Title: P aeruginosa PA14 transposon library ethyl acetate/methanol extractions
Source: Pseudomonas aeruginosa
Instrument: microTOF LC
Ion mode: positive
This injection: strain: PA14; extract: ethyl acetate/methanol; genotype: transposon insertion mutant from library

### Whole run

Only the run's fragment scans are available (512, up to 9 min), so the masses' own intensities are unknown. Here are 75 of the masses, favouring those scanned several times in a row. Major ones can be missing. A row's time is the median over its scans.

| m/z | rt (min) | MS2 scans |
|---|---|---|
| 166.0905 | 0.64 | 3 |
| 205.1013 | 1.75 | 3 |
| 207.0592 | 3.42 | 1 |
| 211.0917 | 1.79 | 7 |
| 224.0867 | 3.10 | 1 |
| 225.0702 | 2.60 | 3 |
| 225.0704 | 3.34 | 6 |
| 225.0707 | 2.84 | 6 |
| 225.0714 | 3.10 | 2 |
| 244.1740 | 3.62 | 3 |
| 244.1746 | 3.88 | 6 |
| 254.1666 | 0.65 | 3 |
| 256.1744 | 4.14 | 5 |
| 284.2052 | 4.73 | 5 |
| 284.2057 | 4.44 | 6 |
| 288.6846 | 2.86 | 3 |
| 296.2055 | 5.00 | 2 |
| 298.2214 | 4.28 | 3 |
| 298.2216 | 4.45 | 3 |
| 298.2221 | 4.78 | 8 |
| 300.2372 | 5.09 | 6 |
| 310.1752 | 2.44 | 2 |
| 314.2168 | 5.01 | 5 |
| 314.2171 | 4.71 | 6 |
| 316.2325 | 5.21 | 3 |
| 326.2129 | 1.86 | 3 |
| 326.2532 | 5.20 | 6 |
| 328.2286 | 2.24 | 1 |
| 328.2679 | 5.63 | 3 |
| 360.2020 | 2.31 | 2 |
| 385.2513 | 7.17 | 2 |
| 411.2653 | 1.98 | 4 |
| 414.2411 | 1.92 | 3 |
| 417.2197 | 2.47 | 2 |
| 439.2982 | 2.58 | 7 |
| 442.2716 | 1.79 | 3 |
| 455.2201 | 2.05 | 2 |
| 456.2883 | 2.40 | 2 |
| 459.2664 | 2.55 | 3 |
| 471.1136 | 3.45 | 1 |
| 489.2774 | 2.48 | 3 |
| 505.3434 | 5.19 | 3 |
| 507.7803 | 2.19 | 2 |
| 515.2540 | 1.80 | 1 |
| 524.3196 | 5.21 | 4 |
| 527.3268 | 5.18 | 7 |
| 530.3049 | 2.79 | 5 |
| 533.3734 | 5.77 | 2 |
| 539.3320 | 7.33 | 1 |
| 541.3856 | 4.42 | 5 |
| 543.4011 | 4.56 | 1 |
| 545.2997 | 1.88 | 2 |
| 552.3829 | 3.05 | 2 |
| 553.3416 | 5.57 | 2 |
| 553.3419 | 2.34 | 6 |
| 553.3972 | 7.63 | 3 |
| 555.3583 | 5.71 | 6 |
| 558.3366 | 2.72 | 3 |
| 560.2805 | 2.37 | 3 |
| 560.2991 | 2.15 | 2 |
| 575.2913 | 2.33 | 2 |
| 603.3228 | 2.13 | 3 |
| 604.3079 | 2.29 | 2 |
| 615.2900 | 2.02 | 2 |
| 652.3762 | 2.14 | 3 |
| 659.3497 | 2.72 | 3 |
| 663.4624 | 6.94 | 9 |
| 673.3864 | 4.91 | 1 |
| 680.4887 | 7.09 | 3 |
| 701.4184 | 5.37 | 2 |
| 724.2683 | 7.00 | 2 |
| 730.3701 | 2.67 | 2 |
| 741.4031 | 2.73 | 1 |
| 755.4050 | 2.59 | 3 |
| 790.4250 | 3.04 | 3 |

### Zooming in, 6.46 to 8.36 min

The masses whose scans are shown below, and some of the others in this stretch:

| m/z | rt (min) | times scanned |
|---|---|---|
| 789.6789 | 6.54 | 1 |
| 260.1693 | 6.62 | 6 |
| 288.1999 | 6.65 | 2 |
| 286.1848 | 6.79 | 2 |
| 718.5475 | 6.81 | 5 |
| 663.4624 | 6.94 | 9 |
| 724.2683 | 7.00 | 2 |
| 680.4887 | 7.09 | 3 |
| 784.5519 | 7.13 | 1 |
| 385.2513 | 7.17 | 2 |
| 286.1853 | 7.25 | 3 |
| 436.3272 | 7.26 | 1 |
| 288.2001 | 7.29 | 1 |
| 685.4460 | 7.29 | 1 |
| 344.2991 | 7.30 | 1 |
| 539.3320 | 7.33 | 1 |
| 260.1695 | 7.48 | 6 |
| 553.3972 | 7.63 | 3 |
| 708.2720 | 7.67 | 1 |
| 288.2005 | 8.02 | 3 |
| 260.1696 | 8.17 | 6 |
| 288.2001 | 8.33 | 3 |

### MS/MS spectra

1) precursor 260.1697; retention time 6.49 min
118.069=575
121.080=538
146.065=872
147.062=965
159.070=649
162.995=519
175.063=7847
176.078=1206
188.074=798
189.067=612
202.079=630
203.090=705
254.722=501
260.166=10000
Probably not a sample metabolite as such: calcium adduct ion, CaC15H26N+. A better scan would help confirm this.

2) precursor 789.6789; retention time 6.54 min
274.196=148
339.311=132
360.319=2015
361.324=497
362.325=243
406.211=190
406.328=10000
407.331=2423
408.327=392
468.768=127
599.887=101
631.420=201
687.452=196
Best ion formula, uncertain: C46H90N2NaO6+. A better scan would help confirm this.
Assigned peaks: 360.319: C22H43NNaO+
Possible structures for C23H45NO3 [2M+Na]+ (probability): Serinolamide A, CCCCCCCCCCCCCC=CCCC(=O)N(C)C(CO)COC: 0.15; not listed: 0.85

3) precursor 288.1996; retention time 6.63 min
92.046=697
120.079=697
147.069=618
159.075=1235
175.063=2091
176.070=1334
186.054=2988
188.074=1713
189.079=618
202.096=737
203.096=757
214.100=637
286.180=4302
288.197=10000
Best ion formula, uncertain: C18H26NO2+. A better scan would help confirm this.

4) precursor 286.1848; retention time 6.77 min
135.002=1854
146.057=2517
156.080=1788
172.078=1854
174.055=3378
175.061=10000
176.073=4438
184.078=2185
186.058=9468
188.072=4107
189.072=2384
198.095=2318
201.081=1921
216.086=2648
Probably not a sample metabolite as such: calcium adduct ion, CaC15H29NNa+. A better scan would help confirm this.

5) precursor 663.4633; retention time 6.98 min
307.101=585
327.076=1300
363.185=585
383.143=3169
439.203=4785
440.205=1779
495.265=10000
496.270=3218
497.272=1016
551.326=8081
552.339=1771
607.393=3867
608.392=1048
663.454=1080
[M+H]+ of C42H63O4P, probably Tris(2,4-di-tert-butylphenyl)phosphate, CC(C)(C)c1ccc(OP(=O)(Oc2ccc(C(C)(C)C)cc2C(C)(C)C)Oc2ccc(C(C)(C)C)cc2C(C)(C)C)c(C(C)(C)C)c1. Class: Organic phosphoric acids and derivatives.
Assigned peaks: 327.076: C18H16O4P+; 383.143: C22H24O4P+; 439.203: C26H32O4P+; 495.265: C30H40O4P+ (loss of C12H24); 551.326: C34H48O4P+ (loss of C8H16); 607.393: C38H56O4P+ (loss of C4H8); 663.454: precursor
Possible structures for C42H63O4P [M+H]+ (probability): Tris(2,4-di-tert-butylphenyl)phosphate, CC(C)(C)c1ccc(OP(=O)(Oc2ccc(C(C)(C)C)cc2C(C)(C)C)Oc2ccc(C(C)(C)C)cc2C(C)(C)C)c(C(C)(C)C)c1: 0.83; not listed: 0.17

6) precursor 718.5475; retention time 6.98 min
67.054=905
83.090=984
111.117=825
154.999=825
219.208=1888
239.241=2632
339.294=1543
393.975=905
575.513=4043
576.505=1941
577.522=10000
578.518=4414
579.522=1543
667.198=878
A weak lead: PE 34:1, C39H76NO8P, [M+H]+. A better scan would help confirm this.
Assigned peaks: 67.054: C5H7+; 111.117: C8H15+; 219.208: C16H27+; 575.513: C34H72O4P+ (loss of C5H5NO4); 576.505: C33H71NO4P+ (loss of C6H6O4); 577.522: C37H69O4+ (loss of C2H8NO4P); 578.518: C36H68NO4+ (loss of C3H9O4P)

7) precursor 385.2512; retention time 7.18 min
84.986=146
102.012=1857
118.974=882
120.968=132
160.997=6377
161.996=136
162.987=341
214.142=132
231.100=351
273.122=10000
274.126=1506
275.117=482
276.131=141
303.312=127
Likely formula C19H36N4S2 ([M+H]+, ion C19H37N4S2+).
Assigned peaks: 118.974: C2H3N2S2+; 273.122: C11H21N4S2+ (loss of C8H16)
Possible structures for C19H36N4S2 [M+H]+ (probability): 6-(dioctylamino)-1H-1,3,5-triazine-2,4-dithione, CCCCCCCCN(CCCCCCCC)c1nc(=S)[nH]c(=S)[nH]1: 0.10; 6-[bis(2-ethylhexyl)amino]-1H-1,3,5-triazine-2,4-dithione, CCCCC(CC)CN(CC(CC)CCCC)c1nc(=S)[nH]c(=S)[nH]1: 0.06; not listed: 0.84

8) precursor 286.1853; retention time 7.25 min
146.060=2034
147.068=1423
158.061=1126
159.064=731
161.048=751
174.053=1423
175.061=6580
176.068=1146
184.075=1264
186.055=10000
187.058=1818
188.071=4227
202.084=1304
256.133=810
Probably not a sample metabolite as such: calcium adduct ion, CaC17H28N+.

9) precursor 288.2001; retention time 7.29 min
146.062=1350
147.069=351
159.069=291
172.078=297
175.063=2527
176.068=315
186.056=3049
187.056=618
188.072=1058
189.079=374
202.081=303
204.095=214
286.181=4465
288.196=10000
Probably not a sample metabolite as such: calcium adduct ion, CaC17H30N+.

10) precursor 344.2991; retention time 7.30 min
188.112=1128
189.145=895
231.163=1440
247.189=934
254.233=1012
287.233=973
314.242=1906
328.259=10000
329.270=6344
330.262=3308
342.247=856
Best ion formula, uncertain: C23H38NO+. A better scan would help confirm this.

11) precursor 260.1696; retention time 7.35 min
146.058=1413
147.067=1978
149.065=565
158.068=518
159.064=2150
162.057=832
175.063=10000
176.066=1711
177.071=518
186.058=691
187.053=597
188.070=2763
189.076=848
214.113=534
Probably not a sample metabolite as such: calcium adduct ion, CaC15H26N+. A better scan would help confirm this.

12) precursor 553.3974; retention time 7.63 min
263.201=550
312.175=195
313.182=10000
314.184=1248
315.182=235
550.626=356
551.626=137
Likely formula C30H58O5S ([M+Na]+, ion C30H58NaO5S+).
Possible structures for C30H58O5S [M+Na]+ (probability): Didodecyl 3,3'-sulphinylbispropionate, CCCCCCCCCCCCOC(=O)CC[S+]([O-])CCC(=O)OCCCCCCCCCCCC: 0.37; not listed: 0.63

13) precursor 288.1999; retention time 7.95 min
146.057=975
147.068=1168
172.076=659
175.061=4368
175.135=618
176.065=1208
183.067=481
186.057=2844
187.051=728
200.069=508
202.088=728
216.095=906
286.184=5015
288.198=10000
Best ion formula, uncertain: C18H26NO2+. A better scan would help confirm this.

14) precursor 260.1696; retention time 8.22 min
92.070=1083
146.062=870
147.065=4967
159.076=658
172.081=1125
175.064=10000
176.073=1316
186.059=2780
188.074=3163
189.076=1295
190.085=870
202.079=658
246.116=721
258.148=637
Probably not a sample metabolite as such: calcium adduct ion, CaC15H26N+. A better scan would help confirm this.

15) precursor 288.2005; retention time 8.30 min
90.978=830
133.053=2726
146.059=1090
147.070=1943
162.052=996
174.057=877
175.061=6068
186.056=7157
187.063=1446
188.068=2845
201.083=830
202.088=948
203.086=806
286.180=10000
Probably not a sample metabolite as such: calcium adduct ion, CaC17H30N+.

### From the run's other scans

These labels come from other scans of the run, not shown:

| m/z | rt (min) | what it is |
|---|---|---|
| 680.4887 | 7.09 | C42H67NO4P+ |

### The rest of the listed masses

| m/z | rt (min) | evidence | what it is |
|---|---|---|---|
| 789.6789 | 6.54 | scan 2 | tentatively C46H90N2NaO6+ |
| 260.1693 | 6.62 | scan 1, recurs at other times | probably a calcium adduct ion (perhaps background, or a peak's tail) |
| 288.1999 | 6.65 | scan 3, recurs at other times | tentatively C18H26NO2+ (perhaps background, or a peak's tail) |
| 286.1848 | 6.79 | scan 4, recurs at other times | probably a calcium adduct ion (perhaps background, or a peak's tail) |
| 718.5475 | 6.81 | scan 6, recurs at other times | tentatively PE 34:1, C39H76NO8P [M+H]+ (perhaps background, or a peak's tail) |
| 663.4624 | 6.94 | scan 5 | likely Tris(2,4-di-tert-butylphenyl)phosphate, C42H63O4P [M+H]+, usually a lab contaminant |
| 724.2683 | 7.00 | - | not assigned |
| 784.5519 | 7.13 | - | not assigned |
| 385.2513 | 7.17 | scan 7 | probably C19H36N4S2 [M+H]+ |
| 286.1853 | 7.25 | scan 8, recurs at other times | probably a calcium adduct ion (perhaps background, or a peak's tail) |
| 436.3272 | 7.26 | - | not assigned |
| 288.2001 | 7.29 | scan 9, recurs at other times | probably a calcium adduct ion (perhaps background, or a peak's tail) |
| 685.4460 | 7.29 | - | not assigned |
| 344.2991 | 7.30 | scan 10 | tentatively C23H38NO+ |
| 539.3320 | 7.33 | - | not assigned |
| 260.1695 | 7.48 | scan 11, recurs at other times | probably a calcium adduct ion (perhaps background, or a peak's tail) |
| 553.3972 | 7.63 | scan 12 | probably C30H58O5S [M+Na]+ |
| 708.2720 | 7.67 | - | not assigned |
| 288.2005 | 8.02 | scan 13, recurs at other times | tentatively C18H26NO2+ (perhaps background, or a peak's tail) |
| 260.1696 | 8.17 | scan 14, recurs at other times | probably a calcium adduct ion (perhaps background, or a peak's tail) |
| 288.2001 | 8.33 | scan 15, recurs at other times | probably a calcium adduct ion (perhaps background, or a peak's tail) |